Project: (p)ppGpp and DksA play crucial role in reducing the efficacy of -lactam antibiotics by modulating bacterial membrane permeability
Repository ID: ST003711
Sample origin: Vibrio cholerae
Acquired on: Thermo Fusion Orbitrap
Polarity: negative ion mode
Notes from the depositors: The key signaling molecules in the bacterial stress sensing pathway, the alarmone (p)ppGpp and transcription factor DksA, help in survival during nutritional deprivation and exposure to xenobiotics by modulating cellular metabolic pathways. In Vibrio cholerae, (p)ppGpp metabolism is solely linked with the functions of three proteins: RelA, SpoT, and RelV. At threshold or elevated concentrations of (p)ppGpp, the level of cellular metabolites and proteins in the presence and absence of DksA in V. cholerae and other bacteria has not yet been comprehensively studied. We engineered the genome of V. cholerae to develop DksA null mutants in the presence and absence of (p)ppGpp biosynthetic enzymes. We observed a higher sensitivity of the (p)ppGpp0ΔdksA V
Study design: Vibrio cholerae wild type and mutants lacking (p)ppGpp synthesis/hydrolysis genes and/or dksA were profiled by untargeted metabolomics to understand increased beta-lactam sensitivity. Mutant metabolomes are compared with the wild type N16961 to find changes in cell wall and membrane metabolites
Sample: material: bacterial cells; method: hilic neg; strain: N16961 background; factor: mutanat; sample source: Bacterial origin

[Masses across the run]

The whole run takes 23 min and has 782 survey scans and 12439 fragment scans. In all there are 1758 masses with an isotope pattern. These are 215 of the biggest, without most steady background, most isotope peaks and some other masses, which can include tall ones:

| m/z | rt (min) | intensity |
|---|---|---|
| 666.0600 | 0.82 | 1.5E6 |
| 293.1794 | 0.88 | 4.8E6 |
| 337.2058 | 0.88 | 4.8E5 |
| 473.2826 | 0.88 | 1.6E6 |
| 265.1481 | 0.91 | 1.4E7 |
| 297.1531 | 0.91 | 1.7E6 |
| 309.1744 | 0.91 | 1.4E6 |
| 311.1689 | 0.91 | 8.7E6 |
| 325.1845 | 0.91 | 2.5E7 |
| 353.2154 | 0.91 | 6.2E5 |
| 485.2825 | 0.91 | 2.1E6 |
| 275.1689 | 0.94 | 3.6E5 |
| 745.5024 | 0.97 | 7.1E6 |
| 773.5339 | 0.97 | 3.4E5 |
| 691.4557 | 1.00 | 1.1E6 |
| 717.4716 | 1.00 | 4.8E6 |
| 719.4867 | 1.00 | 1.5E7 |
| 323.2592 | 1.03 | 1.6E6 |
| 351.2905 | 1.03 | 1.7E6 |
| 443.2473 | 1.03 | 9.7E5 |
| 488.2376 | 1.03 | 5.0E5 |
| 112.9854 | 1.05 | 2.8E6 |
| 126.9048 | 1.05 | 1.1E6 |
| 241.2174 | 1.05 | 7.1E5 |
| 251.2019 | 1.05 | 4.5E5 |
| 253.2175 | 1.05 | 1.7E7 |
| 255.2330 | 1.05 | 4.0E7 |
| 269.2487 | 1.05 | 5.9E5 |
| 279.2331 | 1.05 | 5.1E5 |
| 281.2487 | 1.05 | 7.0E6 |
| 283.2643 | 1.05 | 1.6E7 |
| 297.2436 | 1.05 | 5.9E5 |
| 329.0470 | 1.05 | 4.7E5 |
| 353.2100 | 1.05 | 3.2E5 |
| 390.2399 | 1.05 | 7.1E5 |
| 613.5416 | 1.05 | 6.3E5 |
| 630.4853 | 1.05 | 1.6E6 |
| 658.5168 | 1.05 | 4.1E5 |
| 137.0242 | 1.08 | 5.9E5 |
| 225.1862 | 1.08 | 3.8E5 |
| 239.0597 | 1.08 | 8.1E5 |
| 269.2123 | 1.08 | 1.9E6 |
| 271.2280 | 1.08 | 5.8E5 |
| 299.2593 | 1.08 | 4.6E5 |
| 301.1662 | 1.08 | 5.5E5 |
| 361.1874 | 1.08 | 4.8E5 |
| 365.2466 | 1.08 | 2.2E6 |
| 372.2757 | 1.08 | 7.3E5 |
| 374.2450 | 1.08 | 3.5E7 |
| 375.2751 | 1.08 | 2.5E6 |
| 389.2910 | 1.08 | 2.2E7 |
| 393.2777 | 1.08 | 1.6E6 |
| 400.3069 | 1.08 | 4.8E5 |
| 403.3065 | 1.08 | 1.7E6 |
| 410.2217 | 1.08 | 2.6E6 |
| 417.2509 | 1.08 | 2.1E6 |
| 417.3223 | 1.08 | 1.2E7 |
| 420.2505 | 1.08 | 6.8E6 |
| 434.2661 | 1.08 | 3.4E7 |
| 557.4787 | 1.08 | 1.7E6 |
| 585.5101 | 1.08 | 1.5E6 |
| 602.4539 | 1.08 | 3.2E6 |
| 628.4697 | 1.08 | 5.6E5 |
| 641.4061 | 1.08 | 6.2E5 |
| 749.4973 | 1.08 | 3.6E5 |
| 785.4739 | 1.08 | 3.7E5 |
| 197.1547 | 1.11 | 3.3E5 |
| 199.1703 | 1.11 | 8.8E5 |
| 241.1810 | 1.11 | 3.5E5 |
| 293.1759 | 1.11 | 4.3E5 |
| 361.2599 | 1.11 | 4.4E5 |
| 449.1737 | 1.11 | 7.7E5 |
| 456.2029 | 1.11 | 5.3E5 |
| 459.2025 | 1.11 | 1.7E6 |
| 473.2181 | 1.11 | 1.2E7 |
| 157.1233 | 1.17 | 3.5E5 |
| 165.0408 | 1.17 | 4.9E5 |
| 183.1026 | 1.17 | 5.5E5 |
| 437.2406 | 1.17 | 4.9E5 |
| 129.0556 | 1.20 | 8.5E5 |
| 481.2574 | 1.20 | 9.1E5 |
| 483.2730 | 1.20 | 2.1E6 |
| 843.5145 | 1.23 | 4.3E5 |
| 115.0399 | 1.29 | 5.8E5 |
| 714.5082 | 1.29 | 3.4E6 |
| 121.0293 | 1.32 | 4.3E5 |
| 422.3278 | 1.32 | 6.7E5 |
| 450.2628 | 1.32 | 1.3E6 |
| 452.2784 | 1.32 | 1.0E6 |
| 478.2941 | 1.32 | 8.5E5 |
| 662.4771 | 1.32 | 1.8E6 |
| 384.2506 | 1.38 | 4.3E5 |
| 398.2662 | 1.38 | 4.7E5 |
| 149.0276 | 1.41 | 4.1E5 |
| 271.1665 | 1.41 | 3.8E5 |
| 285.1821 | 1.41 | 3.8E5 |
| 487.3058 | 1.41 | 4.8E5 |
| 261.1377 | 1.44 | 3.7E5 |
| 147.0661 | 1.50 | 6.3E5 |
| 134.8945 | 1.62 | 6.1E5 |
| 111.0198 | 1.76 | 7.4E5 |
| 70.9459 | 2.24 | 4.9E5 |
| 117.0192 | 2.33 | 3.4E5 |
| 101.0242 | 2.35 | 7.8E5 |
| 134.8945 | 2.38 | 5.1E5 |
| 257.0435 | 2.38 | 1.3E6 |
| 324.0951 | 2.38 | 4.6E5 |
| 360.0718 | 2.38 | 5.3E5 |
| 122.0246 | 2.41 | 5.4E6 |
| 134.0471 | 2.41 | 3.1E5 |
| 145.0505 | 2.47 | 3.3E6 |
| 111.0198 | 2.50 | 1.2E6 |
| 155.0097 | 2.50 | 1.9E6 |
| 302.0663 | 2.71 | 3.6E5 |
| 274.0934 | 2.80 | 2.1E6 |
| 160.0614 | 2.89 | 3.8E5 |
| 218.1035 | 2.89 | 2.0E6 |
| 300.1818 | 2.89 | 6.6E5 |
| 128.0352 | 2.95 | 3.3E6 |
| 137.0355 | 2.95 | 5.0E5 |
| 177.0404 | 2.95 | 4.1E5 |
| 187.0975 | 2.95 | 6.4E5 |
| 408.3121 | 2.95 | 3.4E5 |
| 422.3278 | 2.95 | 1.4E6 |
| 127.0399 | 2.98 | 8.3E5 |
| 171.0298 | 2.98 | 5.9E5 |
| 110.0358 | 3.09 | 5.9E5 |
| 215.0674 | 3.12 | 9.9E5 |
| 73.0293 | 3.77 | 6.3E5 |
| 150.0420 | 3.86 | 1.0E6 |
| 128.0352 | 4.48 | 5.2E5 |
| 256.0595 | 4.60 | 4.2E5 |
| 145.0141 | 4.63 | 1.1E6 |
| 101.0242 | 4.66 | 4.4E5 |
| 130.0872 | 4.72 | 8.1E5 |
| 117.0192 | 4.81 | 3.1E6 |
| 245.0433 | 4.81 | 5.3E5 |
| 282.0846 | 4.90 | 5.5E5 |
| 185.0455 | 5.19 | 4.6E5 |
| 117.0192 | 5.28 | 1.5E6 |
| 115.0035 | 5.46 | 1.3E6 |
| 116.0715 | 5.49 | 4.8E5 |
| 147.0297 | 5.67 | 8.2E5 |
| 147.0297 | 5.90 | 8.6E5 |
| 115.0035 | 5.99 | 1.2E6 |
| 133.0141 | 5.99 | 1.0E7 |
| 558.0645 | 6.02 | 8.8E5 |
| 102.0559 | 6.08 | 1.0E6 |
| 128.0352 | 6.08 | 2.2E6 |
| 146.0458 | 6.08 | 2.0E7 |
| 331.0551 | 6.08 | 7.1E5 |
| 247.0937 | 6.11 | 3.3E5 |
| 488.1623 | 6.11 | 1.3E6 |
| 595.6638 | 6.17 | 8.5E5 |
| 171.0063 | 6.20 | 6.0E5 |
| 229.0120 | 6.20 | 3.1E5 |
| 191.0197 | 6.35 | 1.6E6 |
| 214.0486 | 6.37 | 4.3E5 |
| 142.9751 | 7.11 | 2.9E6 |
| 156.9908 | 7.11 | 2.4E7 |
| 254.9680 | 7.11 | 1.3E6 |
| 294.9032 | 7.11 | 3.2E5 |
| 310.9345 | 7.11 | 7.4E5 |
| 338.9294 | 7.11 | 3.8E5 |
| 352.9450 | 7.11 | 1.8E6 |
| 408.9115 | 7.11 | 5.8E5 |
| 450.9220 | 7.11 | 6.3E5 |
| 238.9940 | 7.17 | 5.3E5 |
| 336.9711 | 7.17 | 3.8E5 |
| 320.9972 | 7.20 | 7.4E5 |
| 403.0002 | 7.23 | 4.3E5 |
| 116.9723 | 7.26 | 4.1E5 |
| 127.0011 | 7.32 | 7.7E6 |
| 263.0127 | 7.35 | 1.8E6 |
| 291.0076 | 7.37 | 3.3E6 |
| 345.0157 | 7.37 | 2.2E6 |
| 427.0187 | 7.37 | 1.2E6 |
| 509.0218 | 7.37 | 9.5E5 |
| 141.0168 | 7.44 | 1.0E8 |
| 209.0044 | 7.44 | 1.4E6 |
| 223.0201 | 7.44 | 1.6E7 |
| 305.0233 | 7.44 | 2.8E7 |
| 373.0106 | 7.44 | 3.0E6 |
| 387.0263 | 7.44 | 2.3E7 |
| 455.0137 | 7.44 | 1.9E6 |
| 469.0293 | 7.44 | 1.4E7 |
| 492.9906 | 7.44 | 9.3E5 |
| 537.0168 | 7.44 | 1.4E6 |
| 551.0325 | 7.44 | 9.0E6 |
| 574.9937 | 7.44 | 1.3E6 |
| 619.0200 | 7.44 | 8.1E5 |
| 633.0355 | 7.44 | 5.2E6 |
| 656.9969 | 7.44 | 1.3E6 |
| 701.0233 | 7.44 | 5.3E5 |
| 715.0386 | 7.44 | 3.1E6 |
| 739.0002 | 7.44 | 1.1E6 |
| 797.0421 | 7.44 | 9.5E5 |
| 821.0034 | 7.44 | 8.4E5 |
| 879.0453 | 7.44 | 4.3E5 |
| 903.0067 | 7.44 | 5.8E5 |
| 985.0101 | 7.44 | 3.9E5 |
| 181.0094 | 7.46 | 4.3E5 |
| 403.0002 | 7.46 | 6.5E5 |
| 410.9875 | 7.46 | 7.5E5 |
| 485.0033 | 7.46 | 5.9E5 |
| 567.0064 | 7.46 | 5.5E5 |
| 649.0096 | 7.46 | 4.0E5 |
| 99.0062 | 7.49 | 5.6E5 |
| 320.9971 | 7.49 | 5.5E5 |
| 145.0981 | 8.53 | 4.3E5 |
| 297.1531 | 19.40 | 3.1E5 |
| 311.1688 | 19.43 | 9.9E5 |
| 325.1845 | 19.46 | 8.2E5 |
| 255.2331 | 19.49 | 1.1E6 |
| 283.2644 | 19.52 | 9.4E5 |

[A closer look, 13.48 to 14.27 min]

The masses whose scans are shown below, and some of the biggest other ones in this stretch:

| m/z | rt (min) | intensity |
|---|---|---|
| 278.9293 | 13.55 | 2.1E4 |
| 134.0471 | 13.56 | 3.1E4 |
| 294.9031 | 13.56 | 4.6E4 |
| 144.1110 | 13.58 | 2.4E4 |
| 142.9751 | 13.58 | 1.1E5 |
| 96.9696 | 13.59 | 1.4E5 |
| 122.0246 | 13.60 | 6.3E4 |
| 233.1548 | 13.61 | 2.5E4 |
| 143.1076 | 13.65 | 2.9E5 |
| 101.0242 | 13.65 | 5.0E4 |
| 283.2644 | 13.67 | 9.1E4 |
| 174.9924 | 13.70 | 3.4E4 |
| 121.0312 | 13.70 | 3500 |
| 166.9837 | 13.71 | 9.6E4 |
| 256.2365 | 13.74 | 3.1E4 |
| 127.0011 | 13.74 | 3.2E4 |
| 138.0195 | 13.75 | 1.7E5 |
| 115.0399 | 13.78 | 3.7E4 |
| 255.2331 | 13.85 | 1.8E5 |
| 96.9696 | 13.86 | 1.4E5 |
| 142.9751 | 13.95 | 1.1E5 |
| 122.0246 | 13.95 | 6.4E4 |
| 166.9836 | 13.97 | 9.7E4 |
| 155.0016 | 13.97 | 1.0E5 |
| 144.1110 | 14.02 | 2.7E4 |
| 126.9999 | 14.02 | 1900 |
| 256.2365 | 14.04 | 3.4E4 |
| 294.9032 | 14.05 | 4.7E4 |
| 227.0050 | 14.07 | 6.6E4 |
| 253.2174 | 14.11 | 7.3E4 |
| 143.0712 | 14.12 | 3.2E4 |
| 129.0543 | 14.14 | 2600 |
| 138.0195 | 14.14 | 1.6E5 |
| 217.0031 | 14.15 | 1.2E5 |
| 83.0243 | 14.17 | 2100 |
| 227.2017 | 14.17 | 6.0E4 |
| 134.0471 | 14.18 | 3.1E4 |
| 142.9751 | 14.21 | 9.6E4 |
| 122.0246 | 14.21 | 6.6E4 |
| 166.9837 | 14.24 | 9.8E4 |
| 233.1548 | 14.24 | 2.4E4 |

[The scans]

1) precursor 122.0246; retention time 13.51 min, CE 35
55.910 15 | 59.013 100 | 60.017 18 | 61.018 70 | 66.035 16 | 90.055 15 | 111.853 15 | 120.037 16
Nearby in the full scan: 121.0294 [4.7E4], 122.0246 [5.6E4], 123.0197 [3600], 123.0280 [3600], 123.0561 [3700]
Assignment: Ion formula C6H4NO2-; adduct and structure open. This scan alone may not settle the call.

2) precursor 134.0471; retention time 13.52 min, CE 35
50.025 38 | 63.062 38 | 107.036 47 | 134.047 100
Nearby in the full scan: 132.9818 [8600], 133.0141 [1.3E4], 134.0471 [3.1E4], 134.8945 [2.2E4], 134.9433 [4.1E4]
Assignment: Neutral losses: HCN to 107.036. Ion formula probably C5H4N5-.

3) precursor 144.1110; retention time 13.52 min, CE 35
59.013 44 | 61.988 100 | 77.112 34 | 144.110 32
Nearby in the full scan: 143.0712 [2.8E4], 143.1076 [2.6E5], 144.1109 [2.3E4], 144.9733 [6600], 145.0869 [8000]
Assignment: Ion formula probably C8H15O2-. What was isolated is the M+1 isotope of that ion.

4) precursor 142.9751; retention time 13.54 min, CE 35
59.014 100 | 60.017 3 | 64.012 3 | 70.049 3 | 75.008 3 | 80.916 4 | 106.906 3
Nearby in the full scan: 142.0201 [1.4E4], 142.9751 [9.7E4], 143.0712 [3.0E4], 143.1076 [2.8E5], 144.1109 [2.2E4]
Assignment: Ion formula probably C2H4ClO5-. Another ion of the same compound would help confirm this. Confidence 0.82. The spectrum may be mixed.

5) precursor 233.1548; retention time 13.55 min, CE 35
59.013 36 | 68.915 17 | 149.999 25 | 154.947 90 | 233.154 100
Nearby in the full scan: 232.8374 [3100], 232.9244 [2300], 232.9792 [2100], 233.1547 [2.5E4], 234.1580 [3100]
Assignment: Ion formula probably C15H21O2-. This scan alone may not settle the call.

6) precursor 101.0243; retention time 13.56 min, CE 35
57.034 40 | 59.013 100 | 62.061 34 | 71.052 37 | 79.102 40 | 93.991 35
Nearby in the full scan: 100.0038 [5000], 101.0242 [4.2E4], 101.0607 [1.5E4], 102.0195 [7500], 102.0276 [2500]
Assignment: Neutral losses: C2H2O to 59.013, CO2 to 57.034. Ion formula probably C4H5O3-. Much of the strong signal is not assigned to this ion.

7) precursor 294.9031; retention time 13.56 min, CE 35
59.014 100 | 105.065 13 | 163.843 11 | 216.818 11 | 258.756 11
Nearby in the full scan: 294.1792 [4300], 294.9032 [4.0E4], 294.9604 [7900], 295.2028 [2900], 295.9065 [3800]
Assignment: Likely salt cluster ion: C4H6O8ClK2-. This scan alone may not settle the call. Confidence 0.95.

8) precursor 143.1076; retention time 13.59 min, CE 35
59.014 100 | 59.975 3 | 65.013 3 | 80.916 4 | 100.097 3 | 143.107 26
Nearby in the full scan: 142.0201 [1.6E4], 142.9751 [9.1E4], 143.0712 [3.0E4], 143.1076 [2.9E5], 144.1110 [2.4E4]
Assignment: Ion C8H15O2-, likely [M-H]- of C8H16O2; structure open. Confidence 0.75.
Candidates for C8H16O2 [M-H]-, with the chance of each:
octanoate, CCCCCCCC(=O)O (3%)
Hexyl acetate, CCCCCCOC(C)=O (3%)
Valproic acid, CCCC(CCC)C(=O)O (3%)
3,5-dimethylhexanoic acid, CC(C)CC(C)CC(=O)O (3%)
5,5-dimethylhexanoic acid, CC(C)(C)CCCC(=O)O (3%)
other (85%)

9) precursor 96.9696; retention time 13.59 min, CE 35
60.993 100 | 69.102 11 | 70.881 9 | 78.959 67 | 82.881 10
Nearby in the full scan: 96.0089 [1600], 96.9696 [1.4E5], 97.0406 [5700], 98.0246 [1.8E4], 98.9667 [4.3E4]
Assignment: Neutral losses: H2O to 78.959, HCl to 60.993. Ion CH2ClO3-, likely [M-H]- of CH3ClO3; structure open. This scan alone may not settle the call. Confidence 0.75.
Candidates, with the chance of each:
chloromethanetriol, OC(O)(O)Cl as [M-H]- (28%)
Carbonic acid, O=C(O)O as [M+Cl]- (9%)
other (63%)

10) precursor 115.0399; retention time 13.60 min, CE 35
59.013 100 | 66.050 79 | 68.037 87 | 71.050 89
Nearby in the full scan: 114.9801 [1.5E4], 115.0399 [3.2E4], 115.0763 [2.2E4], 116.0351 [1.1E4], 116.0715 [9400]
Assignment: Neutral losses: CO2 to 71.050. Ion formula probably C5H7O3-. Confidence 0.89. The spectrum may be mixed.
Candidates for C5H8O3 [M-H]-, with the chance of each:
5-oxopentanoate, O=CCCCC(=O)O (25%)
2-(1-hydroxycyclopropyl)acetic acid, O=C(O)CC1(O)CC1 (5%)
other (70%)

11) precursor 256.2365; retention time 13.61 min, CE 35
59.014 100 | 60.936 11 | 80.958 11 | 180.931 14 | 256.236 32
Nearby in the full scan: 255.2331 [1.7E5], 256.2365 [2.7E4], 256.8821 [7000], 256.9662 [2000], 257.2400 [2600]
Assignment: Ion C16H31O2-, likely [M-H]- of C16H32O2; structure open. Confidence 0.88. Class: Fatty Acyls. What was isolated is the M+1 isotope of that ion.

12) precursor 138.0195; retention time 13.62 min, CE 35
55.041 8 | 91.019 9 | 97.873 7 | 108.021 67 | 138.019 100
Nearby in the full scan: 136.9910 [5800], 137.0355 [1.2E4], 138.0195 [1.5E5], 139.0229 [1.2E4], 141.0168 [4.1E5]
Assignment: Ion C6H4NO3-, likely [M-H]- of C6H5NO3; structure open.

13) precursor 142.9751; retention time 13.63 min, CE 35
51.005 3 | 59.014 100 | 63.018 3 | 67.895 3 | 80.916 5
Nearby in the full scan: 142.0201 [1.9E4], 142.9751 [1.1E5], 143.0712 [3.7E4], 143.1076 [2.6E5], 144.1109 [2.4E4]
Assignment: Ion formula probably C2H4ClO5-. Another ion of the same compound would help confirm this. Confidence 0.76. The spectrum may be mixed.

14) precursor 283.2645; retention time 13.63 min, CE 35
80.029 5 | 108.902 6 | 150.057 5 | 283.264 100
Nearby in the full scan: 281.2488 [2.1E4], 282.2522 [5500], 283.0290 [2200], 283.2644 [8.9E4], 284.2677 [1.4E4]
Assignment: Ion formula probably C18H35O2-.

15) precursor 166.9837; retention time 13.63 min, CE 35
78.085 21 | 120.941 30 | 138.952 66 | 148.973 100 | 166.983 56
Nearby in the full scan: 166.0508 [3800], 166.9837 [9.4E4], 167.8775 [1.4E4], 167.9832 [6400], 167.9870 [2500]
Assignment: Reads as inorganic or metal-containing ion. This scan alone may not settle the call. Confidence 0.78.

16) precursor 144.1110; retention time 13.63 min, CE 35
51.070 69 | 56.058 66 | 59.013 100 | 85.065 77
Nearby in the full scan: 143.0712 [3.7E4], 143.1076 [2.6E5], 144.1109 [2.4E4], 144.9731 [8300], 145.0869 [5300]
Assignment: Ion formula probably C8H15O2-. What was isolated is the M+1 isotope of that ion. Confidence 0.56.

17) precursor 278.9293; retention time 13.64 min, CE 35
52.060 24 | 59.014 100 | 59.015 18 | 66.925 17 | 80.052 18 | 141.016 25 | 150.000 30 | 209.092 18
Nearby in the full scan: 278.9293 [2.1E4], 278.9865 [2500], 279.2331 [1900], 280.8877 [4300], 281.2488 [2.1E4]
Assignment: Likely salt cluster ion: C4H6O8ClNaK-. This scan alone may not settle the call. Confidence 0.95.

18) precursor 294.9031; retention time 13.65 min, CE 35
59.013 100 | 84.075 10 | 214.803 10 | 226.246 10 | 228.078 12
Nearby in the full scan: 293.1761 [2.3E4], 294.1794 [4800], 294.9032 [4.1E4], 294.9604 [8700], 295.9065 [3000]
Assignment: Likely salt cluster ion: C4H6O8ClK2-. This scan alone may not settle the call. Confidence 0.95.

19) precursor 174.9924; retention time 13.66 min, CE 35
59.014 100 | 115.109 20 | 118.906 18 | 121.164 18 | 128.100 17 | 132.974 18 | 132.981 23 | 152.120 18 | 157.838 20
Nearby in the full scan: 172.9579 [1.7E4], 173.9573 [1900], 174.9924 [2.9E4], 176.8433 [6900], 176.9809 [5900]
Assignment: Neutral losses: C2H2O to 132.981.

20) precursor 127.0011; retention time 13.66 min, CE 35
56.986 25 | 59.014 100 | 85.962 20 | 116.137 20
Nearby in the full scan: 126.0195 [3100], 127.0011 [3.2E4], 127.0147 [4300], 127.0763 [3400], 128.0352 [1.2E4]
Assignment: Ion C3H4NaO4-, likely [M+Na-2H]- of C3H6O4; structure open. Another ion of the same compound would help confirm this. Confidence 0.74.

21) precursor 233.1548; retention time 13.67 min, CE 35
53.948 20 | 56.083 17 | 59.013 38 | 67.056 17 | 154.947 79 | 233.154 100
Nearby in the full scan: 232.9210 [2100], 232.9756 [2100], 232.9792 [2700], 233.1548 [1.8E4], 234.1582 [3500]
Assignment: Ion formula probably C15H21O2-.

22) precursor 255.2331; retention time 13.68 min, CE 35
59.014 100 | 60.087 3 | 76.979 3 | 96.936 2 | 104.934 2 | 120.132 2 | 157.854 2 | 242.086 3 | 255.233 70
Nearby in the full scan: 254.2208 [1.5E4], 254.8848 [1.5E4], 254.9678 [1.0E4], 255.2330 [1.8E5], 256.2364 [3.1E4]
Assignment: Ion C16H31O2-, likely [M-H]- of C16H32O2; structure open. Confidence 0.73.
Candidates for C16H32O2 [M-H]-, with the chance of each:
Tetradecyl acetate, CCCCCCCCCCCCCCOC(C)=O (13%)
tetradecan-5-yl acetate, CCCCCCCCCC(CCCC)OC(C)=O (3%)
tetradecan-2-yl acetate, CCCCCCCCCCCCC(C)OC(C)=O (3%)
other (81%)

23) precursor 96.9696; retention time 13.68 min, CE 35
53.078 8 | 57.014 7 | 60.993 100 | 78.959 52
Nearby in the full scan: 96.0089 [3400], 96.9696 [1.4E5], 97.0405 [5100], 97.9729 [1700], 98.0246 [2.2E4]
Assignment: Neutral losses: H2O to 78.959, HCl to 60.993. Ion CH2ClO3-, likely [M-H]- of CH3ClO3; structure open. This scan alone may not settle the call. Confidence 0.77.
Candidates, with the chance of each:
chloromethanetriol, OC(O)(O)Cl as [M-H]- (25%)
Carbonic acid, O=C(O)O as [M+Cl]- (8%)
other (67%)

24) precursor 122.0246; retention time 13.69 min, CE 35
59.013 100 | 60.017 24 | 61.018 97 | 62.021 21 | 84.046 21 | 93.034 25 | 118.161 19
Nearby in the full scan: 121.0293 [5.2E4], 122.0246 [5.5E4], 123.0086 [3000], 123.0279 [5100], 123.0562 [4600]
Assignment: Ion formula C6H4NO2-; adduct and structure open. This scan alone may not settle the call.

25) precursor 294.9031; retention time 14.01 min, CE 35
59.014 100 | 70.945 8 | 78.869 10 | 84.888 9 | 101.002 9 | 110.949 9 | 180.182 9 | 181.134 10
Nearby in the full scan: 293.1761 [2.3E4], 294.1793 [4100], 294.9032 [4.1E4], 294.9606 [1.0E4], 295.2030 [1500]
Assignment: Likely salt cluster ion: C4H6O8ClK2-. This scan alone may not settle the call. Confidence 0.94.

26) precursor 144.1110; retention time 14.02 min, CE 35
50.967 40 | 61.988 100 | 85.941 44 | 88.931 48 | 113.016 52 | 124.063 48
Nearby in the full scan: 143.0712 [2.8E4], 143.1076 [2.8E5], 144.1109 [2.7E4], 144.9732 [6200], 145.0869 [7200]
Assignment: Ion formula probably C8H15O2-. What was isolated is the M+1 isotope of that ion.

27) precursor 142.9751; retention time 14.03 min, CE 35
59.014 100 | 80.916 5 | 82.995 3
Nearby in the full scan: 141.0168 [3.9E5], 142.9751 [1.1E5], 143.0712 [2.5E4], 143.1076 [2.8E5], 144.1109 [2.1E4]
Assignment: Ion formula probably C2H4ClO5-. Another ion of the same compound would help confirm this. Confidence 0.82. The spectrum may be mixed.

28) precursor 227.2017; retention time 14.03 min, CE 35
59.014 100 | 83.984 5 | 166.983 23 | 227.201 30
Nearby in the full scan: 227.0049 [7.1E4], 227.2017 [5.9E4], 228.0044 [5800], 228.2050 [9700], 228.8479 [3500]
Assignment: Ion C14H27O2-, likely [M-H]- of C14H28O2; structure open. Confidence 0.84. The spectrum may be mixed.
Candidates for C14H28O2 [M-H]-, with the chance of each:
Dodecyl acetate, CCCCCCCCCCCCOC(C)=O (25%)
other (75%)

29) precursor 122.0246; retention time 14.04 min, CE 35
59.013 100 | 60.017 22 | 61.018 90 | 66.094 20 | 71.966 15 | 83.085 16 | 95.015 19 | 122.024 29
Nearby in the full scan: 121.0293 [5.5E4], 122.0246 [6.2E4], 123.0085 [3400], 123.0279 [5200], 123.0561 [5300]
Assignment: Ion formula C6H4NO2-; adduct and structure open. This scan alone may not settle the call.

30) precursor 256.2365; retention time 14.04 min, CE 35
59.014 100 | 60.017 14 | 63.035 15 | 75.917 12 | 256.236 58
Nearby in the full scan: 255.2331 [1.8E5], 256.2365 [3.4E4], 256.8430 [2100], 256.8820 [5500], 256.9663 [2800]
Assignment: Ion formula C16H31O2-; adduct and structure open. What was isolated is the M+1 isotope of that ion. Confidence 0.98.

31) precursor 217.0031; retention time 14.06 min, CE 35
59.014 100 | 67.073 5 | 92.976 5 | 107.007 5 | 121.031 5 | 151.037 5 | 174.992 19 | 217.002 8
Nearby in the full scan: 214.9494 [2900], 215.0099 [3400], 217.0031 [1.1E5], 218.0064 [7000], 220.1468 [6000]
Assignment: Neutral losses: C2H2O to 174.992. Formula candidates: C4H11O6P2-, score 0.08.

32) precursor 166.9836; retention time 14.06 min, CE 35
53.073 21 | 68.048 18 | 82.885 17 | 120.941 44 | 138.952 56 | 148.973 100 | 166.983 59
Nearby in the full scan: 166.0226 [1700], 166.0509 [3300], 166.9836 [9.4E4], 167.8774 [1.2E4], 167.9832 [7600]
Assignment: Reads as inorganic or metal-containing ion. This scan alone may not settle the call. Confidence 0.78.

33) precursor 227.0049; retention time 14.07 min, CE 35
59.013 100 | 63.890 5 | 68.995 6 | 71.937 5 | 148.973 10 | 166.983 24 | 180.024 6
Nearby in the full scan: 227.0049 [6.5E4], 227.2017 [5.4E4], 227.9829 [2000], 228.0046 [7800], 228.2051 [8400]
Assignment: Neutral losses: C2H4O2 to 166.983.

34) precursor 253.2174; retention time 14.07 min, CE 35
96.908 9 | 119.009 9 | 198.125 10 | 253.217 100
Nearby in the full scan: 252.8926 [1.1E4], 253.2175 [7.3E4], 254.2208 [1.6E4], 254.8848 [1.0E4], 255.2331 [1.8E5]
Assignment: Ion formula probably C16H29O2-.

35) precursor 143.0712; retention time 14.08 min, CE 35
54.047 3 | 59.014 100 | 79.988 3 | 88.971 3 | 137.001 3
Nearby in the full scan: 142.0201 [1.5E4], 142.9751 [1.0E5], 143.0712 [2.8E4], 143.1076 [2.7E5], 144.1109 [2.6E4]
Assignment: Ion C7H11O3-, likely [M-H]- of C7H12O3; structure open. This scan alone may not settle the call. Confidence 0.79. The spectrum may be mixed.

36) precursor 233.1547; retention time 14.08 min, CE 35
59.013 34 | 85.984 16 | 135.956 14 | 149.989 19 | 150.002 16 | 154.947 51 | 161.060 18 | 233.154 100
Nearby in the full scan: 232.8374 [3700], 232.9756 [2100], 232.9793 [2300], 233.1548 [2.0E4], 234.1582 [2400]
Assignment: Ion formula probably C15H21O2-. This scan alone may not settle the call.

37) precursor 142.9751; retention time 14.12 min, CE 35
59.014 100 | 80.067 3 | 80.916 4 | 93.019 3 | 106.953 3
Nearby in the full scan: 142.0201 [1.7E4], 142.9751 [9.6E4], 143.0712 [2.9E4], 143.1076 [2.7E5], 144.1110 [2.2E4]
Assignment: Ion formula probably C2H4ClO5-. Another ion of the same compound would help confirm this. Confidence 0.76. The spectrum may be mixed.

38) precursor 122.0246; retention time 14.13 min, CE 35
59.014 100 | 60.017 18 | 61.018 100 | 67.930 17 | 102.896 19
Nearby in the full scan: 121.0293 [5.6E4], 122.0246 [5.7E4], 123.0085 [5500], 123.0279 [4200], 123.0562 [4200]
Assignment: Ion formula probably C6H4NO2-.

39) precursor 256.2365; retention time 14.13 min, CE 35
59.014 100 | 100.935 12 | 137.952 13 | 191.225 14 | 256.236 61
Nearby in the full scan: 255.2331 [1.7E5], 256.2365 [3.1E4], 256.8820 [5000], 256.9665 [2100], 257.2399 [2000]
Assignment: Ion C16H31O2-, likely [M-H]- of C16H32O2; structure open. Confidence 0.88. Class: Fatty Acyls. What was isolated is the M+1 isotope of that ion.

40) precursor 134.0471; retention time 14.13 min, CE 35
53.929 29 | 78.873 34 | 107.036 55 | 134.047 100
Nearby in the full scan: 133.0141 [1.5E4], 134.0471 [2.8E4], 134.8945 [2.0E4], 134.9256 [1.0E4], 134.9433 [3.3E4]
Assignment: Neutral losses: HCN to 107.036. Ion formula probably C5H4N5-.

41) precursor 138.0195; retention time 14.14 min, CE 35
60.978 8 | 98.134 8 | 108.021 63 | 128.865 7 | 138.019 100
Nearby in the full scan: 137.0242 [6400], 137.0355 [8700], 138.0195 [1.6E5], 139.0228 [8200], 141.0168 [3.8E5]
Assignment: Ion C6H4NO3-, likely [M-H]- of C6H5NO3; structure open.

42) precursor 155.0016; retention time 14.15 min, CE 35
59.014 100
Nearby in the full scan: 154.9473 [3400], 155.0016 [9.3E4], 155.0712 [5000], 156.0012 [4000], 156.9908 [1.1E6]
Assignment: Ion formula probably C3H7O5S-. This spectrum alone may not be enough to confirm it. Confidence 0.80.
Candidates for C3H8O5S [M-H]-, with the chance of each:
LLQ, O=S(=O)(O)CC(O)CO (45%)
2,2-dihydroxypropane-1-sulfonic acid, CC(O)(O)CS(=O)(=O)O (3%)
other (52%)

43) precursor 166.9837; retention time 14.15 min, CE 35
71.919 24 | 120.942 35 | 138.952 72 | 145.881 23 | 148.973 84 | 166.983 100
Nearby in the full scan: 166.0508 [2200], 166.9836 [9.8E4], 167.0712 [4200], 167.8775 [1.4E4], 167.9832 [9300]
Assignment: Reads as inorganic or metal-containing ion. Confidence 0.65.

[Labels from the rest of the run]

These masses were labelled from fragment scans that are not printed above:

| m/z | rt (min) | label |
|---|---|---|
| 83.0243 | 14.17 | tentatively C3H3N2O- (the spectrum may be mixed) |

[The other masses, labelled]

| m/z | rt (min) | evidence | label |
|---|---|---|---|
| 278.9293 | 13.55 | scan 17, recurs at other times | probably a salt cluster ion (perhaps background, or a peak's tail) |
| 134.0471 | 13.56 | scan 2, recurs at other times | tentatively C5H4N5- (perhaps background, or a peak's tail) |
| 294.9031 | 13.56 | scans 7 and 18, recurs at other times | probably a salt cluster ion (perhaps background, or a peak's tail) |
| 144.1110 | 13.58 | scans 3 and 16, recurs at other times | perhaps an isotope peak of C8H15O2- (perhaps background, or a peak's tail) |
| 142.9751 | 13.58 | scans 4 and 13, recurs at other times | tentatively C2H4ClO5- (the spectrum may be mixed) (perhaps background, or a peak's tail) |
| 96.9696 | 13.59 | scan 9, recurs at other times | probably CH3ClO3 [M-H]- (perhaps background, or a peak's tail) |
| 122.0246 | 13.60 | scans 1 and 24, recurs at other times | probably C6H4NO2- (perhaps background, or a peak's tail) |
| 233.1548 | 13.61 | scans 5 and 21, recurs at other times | tentatively C15H21O2- (perhaps background, or a peak's tail) |
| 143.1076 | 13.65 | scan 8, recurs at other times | probably C8H16O2 [M-H]- (perhaps background, or a peak's tail) |
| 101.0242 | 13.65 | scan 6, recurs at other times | tentatively C4H5O3- (the spectrum may be mixed) (perhaps background, or a peak's tail) |
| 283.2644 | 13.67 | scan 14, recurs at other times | tentatively C18H35O2- (perhaps background, or a peak's tail) |
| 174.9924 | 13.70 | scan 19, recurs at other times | unassigned (perhaps background, or a peak's tail) |
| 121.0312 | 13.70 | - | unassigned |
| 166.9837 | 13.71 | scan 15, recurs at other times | probably an inorganic or metal-containing ion (perhaps background, or a peak's tail) |
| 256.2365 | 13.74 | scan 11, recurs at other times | perhaps an isotope peak of C16H31O2- (perhaps background, or a peak's tail) |
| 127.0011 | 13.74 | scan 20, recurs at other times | probably C3H6O4 [M+Na-2H]- (perhaps background, or a peak's tail) |
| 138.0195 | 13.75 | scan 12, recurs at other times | probably C6H5NO3 [M-H]- (perhaps background, or a peak's tail) |
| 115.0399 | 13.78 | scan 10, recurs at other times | tentatively C5H7O3- (the spectrum may be mixed) (perhaps background, or a peak's tail) |
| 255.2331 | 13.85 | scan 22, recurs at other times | probably C16H32O2 [M-H]- (perhaps background, or a peak's tail) |
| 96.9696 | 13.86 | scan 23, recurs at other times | probably CH3ClO3 [M-H]- (perhaps background, or a peak's tail) |
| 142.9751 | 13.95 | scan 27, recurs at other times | tentatively C2H4ClO5- (the spectrum may be mixed) (perhaps background, or a peak's tail) |
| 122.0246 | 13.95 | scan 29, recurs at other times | probably C6H4NO2- (perhaps background, or a peak's tail) |
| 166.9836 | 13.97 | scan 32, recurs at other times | probably an inorganic or metal-containing ion (perhaps background, or a peak's tail) |
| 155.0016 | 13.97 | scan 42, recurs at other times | tentatively C3H7O5S- (perhaps background, or a peak's tail) |
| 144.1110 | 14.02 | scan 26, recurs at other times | perhaps an isotope peak of C8H15O2- (perhaps background, or a peak's tail) |
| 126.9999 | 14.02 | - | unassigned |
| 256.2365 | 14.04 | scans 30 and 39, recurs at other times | perhaps an isotope peak of C16H31O2- (perhaps background, or a peak's tail) |
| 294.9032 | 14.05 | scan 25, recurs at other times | probably a salt cluster ion (perhaps background, or a peak's tail) |
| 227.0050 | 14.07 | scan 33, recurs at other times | unassigned (perhaps background, or a peak's tail) |
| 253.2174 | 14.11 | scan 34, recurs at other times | tentatively C16H29O2- (perhaps background, or a peak's tail) |
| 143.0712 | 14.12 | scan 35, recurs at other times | probably C7H12O3 [M-H]- (the spectrum may be mixed) (perhaps background, or a peak's tail) |
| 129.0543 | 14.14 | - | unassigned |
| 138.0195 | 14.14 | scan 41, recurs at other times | probably C6H5NO3 [M-H]- (perhaps background, or a peak's tail) |
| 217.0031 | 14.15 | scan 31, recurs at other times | unassigned (perhaps background, or a peak's tail) |
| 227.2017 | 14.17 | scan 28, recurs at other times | probably C14H28O2 [M-H]- (the spectrum may be mixed) (perhaps background, or a peak's tail) |
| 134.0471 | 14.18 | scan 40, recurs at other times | tentatively C5H4N5- (perhaps background, or a peak's tail) |
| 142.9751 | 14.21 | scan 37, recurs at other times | tentatively C2H4ClO5- (the spectrum may be mixed) (perhaps background, or a peak's tail) |
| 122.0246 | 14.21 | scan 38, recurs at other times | tentatively C6H4NO2- (perhaps background, or a peak's tail) |
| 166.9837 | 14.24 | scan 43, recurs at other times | probably an inorganic or metal-containing ion (perhaps background, or a peak's tail) |
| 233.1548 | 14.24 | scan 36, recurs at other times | tentatively C15H21O2- (perhaps background, or a peak's tail) |